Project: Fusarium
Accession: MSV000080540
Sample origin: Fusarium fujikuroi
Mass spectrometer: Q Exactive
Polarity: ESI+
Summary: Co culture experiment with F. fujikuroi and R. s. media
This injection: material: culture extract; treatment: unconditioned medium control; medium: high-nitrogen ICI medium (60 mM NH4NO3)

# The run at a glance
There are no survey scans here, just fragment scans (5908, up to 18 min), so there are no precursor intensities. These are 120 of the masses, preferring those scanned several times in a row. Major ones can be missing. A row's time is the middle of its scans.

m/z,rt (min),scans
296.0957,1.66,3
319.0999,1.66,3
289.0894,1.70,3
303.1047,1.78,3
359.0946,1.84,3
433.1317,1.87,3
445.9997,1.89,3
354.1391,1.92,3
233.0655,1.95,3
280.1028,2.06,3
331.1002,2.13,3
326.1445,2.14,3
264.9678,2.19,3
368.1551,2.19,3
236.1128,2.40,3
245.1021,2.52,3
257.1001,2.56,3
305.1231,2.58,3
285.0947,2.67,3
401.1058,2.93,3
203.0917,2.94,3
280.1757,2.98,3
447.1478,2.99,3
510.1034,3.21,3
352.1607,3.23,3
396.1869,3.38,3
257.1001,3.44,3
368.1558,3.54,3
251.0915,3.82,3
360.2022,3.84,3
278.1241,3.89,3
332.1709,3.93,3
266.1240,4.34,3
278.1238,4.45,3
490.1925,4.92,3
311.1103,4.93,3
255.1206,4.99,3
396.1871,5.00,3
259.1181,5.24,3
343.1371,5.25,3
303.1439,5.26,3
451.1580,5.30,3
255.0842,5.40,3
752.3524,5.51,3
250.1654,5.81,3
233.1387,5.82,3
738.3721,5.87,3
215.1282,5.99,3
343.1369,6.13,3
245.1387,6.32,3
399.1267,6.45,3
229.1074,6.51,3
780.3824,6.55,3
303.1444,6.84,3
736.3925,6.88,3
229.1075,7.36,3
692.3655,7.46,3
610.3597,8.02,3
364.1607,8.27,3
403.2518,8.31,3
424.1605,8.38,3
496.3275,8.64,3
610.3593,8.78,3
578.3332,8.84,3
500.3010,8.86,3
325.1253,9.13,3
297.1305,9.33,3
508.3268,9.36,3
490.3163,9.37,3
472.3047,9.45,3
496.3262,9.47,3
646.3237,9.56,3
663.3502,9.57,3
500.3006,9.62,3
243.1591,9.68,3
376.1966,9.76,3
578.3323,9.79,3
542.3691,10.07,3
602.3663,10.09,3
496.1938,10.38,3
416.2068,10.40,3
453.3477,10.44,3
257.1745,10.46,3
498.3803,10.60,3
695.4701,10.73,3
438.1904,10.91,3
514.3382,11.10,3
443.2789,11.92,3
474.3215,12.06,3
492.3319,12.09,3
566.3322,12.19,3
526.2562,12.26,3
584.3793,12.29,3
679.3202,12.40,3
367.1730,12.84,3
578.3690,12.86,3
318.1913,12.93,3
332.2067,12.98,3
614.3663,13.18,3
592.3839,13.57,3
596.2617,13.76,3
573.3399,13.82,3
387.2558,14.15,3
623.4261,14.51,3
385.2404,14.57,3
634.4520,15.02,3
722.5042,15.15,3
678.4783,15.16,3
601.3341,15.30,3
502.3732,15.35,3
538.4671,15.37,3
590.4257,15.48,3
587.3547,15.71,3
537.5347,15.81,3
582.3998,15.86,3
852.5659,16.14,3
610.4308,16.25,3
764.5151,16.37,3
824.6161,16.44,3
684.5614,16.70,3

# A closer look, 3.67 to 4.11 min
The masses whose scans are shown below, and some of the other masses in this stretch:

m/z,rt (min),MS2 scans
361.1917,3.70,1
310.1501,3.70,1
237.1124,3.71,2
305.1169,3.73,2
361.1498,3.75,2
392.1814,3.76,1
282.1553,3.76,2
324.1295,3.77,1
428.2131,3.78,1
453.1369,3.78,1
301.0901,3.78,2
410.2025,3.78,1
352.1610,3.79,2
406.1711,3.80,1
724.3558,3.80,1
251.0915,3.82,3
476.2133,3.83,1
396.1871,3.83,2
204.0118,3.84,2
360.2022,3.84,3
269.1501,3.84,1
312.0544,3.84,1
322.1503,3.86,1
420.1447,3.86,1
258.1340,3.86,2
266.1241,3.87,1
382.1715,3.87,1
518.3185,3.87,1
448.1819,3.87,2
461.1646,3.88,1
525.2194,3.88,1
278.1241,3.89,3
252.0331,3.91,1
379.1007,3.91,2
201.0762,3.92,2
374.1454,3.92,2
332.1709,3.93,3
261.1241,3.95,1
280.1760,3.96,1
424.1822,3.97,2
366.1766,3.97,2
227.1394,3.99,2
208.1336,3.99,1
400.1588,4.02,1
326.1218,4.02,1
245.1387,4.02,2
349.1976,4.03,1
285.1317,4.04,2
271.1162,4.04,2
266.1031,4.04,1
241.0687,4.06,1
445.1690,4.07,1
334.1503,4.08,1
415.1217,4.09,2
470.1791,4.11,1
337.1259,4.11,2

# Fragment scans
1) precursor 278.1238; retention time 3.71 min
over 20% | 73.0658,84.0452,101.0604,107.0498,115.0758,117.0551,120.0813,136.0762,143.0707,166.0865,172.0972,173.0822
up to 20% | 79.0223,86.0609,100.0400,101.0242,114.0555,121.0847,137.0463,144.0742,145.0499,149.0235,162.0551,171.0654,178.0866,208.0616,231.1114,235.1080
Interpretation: Best ion formula, uncertain: C11H20NO7+. A better scan would help confirm this.
Peak assignments:
- 73.0658 C4H9O+
- 101.0242 C4H5O3+
- 101.0604 C5H9O2+
- 107.0498 C7H7O+
- 115.0758 C6H11O2+
- 117.0551 C5H9O3+
- 145.0499 C6H9O4+
- 149.0235 C8H5O3+
- 162.0551 C9H8NO2+
- 166.0865 C9H12NO2+
- 171.0654 C8H11O4+
- 172.0972 C8H14NO3+
- 173.0822 C8H13O4+
- 178.0866 C10H12NO2+
- 208.0616 C10H10NO4+

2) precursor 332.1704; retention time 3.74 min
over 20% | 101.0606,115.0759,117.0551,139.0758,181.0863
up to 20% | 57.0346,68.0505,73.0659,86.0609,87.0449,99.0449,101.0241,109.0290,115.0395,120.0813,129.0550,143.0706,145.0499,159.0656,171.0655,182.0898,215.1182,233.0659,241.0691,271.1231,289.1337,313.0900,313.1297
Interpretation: Formula candidates: C15H26NO7+ 0.66. Under C15H26NO7+: assigned ions: 233.0659 C9H13O7+, 181.0863 C10H13O3+, 171.0655 C8H11O4+, 159.0656 C7H11O4+, 145.0499 C6H9O4+, 139.0758 C8H11O2+, 129.0550 C6H9O3+, 117.0551 C5H9O3+, 115.0759 C6H11O2+, 115.0395 C5H7O3+, 109.0290 C6H5O2+, 101.0606 C5H9O2+, 101.0241 C4H5O3+, 99.0449 C5H7O2+, 87.0449 C4H7O2+, 73.0659 C4H9O+, 57.0346 C3H5O+.

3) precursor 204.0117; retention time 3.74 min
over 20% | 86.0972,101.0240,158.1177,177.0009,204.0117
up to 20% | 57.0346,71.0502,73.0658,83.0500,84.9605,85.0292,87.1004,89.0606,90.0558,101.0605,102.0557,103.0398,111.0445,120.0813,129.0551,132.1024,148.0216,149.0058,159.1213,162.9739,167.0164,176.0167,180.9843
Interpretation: Neutral losses: HCN to 177.0009, CO to 176.0167.

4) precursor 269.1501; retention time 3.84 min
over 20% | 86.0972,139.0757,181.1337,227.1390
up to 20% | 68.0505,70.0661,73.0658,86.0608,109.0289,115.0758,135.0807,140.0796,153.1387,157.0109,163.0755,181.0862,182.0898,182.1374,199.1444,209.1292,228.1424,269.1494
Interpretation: Likely formula C13H20N2O4 ([M+H]+, ion C13H21N2O4+).
Peak assignments:
- 68.0505 C4H6N+
- 70.0661 C4H8N+
- 86.0608 C4H8NO+
- 86.0972 C5H12N+
- 109.0289 C6H5O2+
- 115.0758 C6H11O2+
- 135.0807 C9H11O+
- 139.0757 C8H11O2+
- 153.1387 C9H17N2+
- 181.0862 C10H13O3+
- 181.1337 C10H17N2O+
- 209.1292 C11H17N2O2+
- 227.1390 C11H19N2O3+
- 269.1494 precursor
Candidates for C13H20N2O4 [M+H]+, with the chance of each:
- 0.10 Nigrosporaamide B, CC(=O)OC1CC2C(=O)NC(CC(C)C)C(=O)N2C1
- 0.90 something else

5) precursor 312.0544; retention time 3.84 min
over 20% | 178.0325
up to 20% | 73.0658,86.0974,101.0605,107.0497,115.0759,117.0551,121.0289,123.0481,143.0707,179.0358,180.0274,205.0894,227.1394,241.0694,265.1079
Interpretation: By mass alone: 117.0551 C5H9O3+, 115.0759 C6H11O2+, 101.0605 C5H9O2+.

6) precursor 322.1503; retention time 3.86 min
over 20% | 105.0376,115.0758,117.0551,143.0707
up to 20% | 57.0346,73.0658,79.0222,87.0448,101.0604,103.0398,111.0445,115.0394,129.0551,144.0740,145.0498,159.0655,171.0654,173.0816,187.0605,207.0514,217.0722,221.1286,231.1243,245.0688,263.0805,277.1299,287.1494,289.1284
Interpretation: Best ion formula, uncertain: C13H24NO8+.
Peak assignments:
- 57.0346 C3H5O+
- 73.0658 C4H9O+
- 87.0448 C4H7O2+
- 101.0604 C5H9O2+
- 103.0398 C4H7O3+
- 111.0445 C6H7O2+
- 115.0394 C5H7O3+
- 115.0758 C6H11O2+
- 117.0551 C5H9O3+
- 129.0551 C6H9O3+
- 145.0498 C6H9O4+
- 159.0655 C7H11O4+
- 171.0654 C8H11O4+
- 173.0816 C8H13O4+
- 187.0605 C8H11O5+
- 207.0514 C7H11O7+
- 217.0722 C9H13O6+
- 231.1243 C11H19O5+
- 277.1299 C12H21O7+

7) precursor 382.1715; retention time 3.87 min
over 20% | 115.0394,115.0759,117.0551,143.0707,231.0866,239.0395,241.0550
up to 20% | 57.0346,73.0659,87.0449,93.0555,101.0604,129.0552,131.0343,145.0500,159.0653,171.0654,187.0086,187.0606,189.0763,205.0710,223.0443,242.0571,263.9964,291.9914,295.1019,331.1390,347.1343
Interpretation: By mass alone: 129.0552 C6H9O3+, 117.0551 C5H9O3+, 115.0759 C6H11O2+, 115.0394 C5H7O3+, 101.0604 C5H9O2+, 93.0555 C3H9O3+, 87.0449 C4H7O2+, 73.0659 C4H9O+.

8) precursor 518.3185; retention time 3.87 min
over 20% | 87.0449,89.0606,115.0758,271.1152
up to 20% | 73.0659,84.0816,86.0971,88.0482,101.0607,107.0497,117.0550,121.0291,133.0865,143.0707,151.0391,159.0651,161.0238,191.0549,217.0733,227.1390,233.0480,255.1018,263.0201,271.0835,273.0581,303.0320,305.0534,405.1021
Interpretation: By mass alone: 117.0550 C5H9O3+, 107.0497 C7H7O+, 89.0606 C4H9O2+, 87.0449 C4H7O2+, 84.0816 C5H10N+, 73.0659 C4H9O+. Commonly read as 89.0606 (polyethylene glycol unit), though other structures fit.

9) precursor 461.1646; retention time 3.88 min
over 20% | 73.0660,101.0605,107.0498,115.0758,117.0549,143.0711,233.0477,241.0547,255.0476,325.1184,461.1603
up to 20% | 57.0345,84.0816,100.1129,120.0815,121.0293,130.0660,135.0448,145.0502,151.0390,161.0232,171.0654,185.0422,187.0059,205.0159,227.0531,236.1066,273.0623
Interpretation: By mass alone: 130.0660 C9H8N+, 120.0815 C8H10N+, 117.0549 C5H9O3+, 107.0498 C7H7O+, 101.0605 C5H9O2+, 100.1129 C6H14N+, 84.0816 C5H10N+, 73.0660 C4H9O+, 57.0345 C3H5O+. Commonly read as 84.0816 (lysine or pipecolate immonium), though other structures fit.

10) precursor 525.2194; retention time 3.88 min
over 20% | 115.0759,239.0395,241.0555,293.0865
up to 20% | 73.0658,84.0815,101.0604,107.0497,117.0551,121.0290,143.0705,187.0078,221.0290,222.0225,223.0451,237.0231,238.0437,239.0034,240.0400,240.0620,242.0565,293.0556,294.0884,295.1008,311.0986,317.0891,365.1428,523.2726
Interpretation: By mass alone: 117.0551 C5H9O3+, 115.0759 C6H11O2+, 107.0497 C7H7O+.

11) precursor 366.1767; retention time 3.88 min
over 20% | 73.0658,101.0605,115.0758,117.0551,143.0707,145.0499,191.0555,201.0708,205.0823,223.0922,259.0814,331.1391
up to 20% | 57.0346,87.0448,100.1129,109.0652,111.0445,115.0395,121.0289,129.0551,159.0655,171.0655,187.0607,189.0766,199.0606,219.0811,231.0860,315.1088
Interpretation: By mass alone: 117.0551 C5H9O3+, 115.0758 C6H11O2+, 115.0395 C5H7O3+, 101.0605 C5H9O2+, 100.1129 C6H14N+, 87.0448 C4H7O2+, 73.0658 C4H9O+, 57.0346 C3H5O+.

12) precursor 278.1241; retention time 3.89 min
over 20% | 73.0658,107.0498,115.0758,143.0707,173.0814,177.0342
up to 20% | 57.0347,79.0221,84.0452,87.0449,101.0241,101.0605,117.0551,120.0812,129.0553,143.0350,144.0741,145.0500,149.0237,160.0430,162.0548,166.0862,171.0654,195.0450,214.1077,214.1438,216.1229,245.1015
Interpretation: Best ion formula, uncertain: C11H20NO7+. A better scan would help confirm this.
Peak assignments:
- 57.0347 C3H5O+
- 73.0658 C4H9O+
- 101.0241 C4H5O3+
- 101.0605 C5H9O2+
- 107.0498 C7H7O+
- 115.0758 C6H11O2+
- 117.0551 C5H9O3+
- 129.0553 C6H9O3+
- 143.0350 C6H7O4+
- 145.0500 C6H9O4+
- 149.0237 C8H5O3+
- 162.0548 C9H8NO2+
- 166.0862 C9H12NO2+
- 171.0654 C8H11O4+
- 173.0814 C8H13O4+
- 214.1077 C10H16NO4+
- 216.1229 C10H18NO4+

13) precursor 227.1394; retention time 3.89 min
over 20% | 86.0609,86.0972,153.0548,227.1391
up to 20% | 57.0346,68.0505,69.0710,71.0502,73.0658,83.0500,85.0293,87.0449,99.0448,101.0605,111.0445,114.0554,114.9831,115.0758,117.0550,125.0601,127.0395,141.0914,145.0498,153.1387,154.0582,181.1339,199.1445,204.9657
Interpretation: Likely formula C11H18N2O3 ([M+H]+, ion C11H19N2O3+).
Peak assignments:
- 57.0346 C3H5O+
- 68.0505 C4H6N+
- 69.0710 C5H9+
- 71.0502 C4H7O+
- 73.0658 C4H9O+
- 83.0500 C5H7O+
- 85.0293 C4H5O2+
- 86.0609 C4H8NO+
- 86.0972 C5H12N+
- 87.0449 C4H7O2+
- 99.0448 C5H7O2+
- 101.0605 C5H9O2+
- 111.0445 C6H7O2+
- 114.0554 C5H8NO2+
- 115.0758 C6H11O2+
- 117.0550 C5H9O3+
- 125.0601 C7H9O2+
- 127.0395 C6H7O3+
- 141.0914 C8H13O2+
- 153.0548 C8H9O3+
- 153.1387 C9H17N2+
- 181.1339 C10H17N2O+
- 199.1445 C10H19N2O2+
- 227.1391 precursor
Candidates for C11H18N2O3 [M+H]+, with the chance of each:
- 0.06 CCC(C)C1NC(=O)C2C(O)CCN2C1=O
- 0.05 CCC(C)C1NC(=O)C2CC(O)CN2C1=O
- 0.03 CCC(C)C1NC(=O)C2CCC(O)N2C1=O
- 0.86 something else

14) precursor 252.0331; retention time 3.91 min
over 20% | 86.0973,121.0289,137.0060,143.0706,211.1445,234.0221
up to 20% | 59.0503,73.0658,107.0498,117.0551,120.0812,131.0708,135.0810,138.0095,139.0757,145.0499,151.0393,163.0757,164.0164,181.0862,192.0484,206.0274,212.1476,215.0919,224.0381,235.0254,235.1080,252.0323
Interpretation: Neutral losses: CH2O2 to 206.0274. By mass alone: 107.0498 C7H7O+.

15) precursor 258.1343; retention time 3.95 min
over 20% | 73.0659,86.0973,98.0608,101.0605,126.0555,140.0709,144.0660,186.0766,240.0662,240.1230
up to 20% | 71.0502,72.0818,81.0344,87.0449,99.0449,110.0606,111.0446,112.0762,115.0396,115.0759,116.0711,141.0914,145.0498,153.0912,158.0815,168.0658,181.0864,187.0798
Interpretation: Best ion formula, uncertain: C12H20NO5+.
Peak assignments:
- 71.0502 C4H7O+
- 72.0818 C4H10N+
- 73.0659 C4H9O+
- 81.0344 C5H5O+
- 86.0973 C5H12N+
- 87.0449 C4H7O2+
- 98.0608 C5H8NO+
- 99.0449 C5H7O2+
- 101.0605 C5H9O2+
- 110.0606 C6H8NO+
- 111.0446 C6H7O2+
- 112.0762 C6H10NO+
- 115.0396 C5H7O3+
- 115.0759 C6H11O2+
- 116.0711 C5H10NO2+
- 126.0555 C6H8NO2+
- 140.0709 C7H10NO2+
- 141.0914 C8H13O2+
- 144.0660 C6H10NO3+
- 145.0498 C6H9O4+
- 153.0912 C9H13O2+
- 158.0815 C7H12NO3+
- 168.0658 C8H10NO3+
- 181.0864 C10H13O3+
- 186.0766 C8H12NO4+
- 240.1230 C12H18NO4+

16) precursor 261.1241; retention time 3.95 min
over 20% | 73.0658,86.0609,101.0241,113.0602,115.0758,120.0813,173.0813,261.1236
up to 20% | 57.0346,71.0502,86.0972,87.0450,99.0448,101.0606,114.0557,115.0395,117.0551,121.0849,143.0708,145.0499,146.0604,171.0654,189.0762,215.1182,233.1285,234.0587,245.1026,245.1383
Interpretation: Likely formula C14H16N2O3 ([M+H]+, ion C14H17N2O3+). Class: Carboxylic acids and derivatives.
Peak assignments:
- 57.0346 C3H5O+
- 71.0502 C4H7O+
- 73.0658 C4H9O+
- 86.0609 C4H8NO+
- 86.0972 C5H12N+
- 87.0450 C4H7O2+
- 99.0448 C5H7O2+
- 101.0241 C4H5O3+
- 101.0606 C5H9O2+
- 113.0602 C6H9O2+
- 114.0557 C5H8NO2+
- 115.0395 C5H7O3+
- 115.0758 C6H11O2+
- 117.0551 C5H9O3+
- 120.0813 C8H10N+
- 146.0604 C9H8NO+
- 215.1182 C13H15N2O+
- 233.1285 C13H17N2O2+
- 261.1236 precursor
Candidates for C14H16N2O3 [M+H]+, with the chance of each:
- 0.13 cyclo(Phe-4-Hyp), O=C1C(Cc2ccccc2)N=C(O)C2CC(O)CN12
- 0.13 cyclo(-L-Phe-D-6-Hyp), O=C1C(Cc2ccccc2)N=C(O)C2(O)CCCN12
- 0.74 something else

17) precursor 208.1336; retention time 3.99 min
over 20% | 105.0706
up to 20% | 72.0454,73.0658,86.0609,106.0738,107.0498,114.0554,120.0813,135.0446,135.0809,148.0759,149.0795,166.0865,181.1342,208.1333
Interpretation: The ion is C12H18NO2+.
Peak assignments:
- 86.0609 C4H8NO+
- 105.0706 C8H9+
- 107.0498 C7H7O+
- 114.0554 C5H8NO2+
- 120.0813 C8H10N+
- 148.0759 C9H10NO+
- 208.1333 precursor

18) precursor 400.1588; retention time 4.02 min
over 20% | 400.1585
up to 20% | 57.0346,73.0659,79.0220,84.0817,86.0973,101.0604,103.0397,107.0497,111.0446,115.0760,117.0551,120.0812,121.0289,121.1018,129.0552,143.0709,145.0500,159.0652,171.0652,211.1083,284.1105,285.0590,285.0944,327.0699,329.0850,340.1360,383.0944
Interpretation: By mass alone: 129.0552 C6H9O3+, 121.1018 C9H13+, 120.0812 C8H10N+, 117.0551 C5H9O3+, 115.0760 C6H11O2+, 111.0446 C6H7O2+, 107.0497 C7H7O+, 103.0397 C4H7O3+, 101.0604 C5H9O2+, 86.0973 C5H12N+, 84.0817 C5H10N+, 73.0659 C4H9O+, 57.0346 C3H5O+. Commonly read as 120.0812 (phenylalanine immonium), 86.0973 (leucine or isoleucine immonium), 84.0817 (lysine or pipecolate immonium), though other structures fit.

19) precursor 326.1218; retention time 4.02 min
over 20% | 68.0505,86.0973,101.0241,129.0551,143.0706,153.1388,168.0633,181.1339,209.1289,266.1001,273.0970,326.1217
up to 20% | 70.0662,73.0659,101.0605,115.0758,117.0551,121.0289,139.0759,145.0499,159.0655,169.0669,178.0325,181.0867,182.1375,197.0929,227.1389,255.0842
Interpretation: By mass alone: 117.0551 C5H9O3+, 101.0605 C5H9O2+, 101.0241 C4H5O3+, 86.0973 C5H12N+, 73.0659 C4H9O+, 70.0662 C4H8N+, 68.0505 C4H6N+. Commonly read as 86.0973 (leucine or isoleucine immonium), though other structures fit.

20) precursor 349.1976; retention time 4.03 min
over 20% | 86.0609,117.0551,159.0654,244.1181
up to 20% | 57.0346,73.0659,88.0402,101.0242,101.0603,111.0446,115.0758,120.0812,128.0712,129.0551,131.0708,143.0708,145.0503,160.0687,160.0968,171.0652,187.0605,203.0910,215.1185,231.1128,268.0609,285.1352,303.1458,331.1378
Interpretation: By mass alone: 128.0712 C6H10NO2+, 120.0812 C8H10N+, 117.0551 C5H9O3+, 111.0446 C6H7O2+, 101.0242 C4H5O3+, 88.0402 C3H6NO2+, 86.0609 C4H8NO+, 73.0659 C4H9O+, 57.0346 C3H5O+. Formula candidates: C15H29N2O7+ 0.14.

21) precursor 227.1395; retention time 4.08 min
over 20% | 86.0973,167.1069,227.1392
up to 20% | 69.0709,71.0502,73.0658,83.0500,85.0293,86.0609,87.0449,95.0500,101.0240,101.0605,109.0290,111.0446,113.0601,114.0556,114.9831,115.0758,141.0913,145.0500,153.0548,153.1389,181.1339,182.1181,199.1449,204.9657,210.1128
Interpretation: Likely formula C11H18N2O3 ([M+H]+, ion C11H19N2O3+). Class: Carboxylic acids and derivatives.
Peak assignments:
- 69.0709 C5H9+
- 71.0502 C4H7O+
- 73.0658 C4H9O+
- 83.0500 C5H7O+
- 85.0293 C4H5O2+
- 86.0609 C4H8NO+
- 86.0973 C5H12N+
- 87.0449 C4H7O2+
- 95.0500 C6H7O+
- 101.0240 C4H5O3+
- 101.0605 C5H9O2+
- 109.0290 C6H5O2+
- 111.0446 C6H7O2+
- 113.0601 C6H9O2+
- 114.0556 C5H8NO2+
- 115.0758 C6H11O2+
- 141.0913 C8H13O2+
- 153.0548 C8H9O3+
- 153.1389 C9H17N2+
- 167.1069 C10H15O2+
- 181.1339 C10H17N2O+
- 182.1181 C10H16NO2+
- 199.1449 C10H19N2O2+
- 210.1128 C11H16NO3+
- 227.1392 precursor
Candidates for C11H18N2O3 [M+H]+, with the chance of each:
- 0.10 CCC(C)C1NC(=O)C2C(O)CCN2C1=O
- 0.03 CCC(C)C1NC(=O)C2CCC(O)N2C1=O
- 0.87 something else

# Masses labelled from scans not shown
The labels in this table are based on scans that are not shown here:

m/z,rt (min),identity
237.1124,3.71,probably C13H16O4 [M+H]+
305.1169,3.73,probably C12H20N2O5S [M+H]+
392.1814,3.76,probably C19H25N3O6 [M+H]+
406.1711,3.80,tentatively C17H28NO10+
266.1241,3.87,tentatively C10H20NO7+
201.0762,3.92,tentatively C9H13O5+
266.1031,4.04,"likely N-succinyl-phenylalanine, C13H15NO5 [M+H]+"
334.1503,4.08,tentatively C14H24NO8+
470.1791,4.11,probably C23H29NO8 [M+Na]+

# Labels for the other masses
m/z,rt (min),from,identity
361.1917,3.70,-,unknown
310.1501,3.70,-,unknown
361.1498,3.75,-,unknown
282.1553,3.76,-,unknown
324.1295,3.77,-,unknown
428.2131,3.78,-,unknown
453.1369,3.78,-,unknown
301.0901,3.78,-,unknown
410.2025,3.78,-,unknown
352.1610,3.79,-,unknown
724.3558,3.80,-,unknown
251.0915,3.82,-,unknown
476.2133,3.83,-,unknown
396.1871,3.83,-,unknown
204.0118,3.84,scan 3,unknown
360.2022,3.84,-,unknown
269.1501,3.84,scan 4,probably C13H20N2O4 [M+H]+
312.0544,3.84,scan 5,unknown
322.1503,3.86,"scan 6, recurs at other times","tentatively C13H24NO8+ (perhaps background, or a peak's tail)"
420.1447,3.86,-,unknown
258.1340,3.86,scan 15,tentatively C12H20NO5+
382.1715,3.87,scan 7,unknown
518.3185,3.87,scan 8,unknown
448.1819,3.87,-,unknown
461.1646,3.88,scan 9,unknown
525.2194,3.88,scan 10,unknown
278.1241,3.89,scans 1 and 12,tentatively C11H20NO7+
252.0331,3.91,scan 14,unknown
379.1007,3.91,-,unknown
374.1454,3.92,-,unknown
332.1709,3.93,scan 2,unknown
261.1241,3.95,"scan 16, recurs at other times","probably C14H16N2O3 [M+H]+ (perhaps background, or a peak's tail)"
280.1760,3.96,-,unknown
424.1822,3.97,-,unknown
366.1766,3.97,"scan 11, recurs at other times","unknown (perhaps background, or a peak's tail)"
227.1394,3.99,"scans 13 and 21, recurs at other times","probably C11H18N2O3 [M+H]+ (perhaps background, or a peak's tail)"
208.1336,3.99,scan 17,C12H18NO2+
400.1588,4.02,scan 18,unknown
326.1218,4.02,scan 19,unknown
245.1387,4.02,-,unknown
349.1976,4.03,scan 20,unknown
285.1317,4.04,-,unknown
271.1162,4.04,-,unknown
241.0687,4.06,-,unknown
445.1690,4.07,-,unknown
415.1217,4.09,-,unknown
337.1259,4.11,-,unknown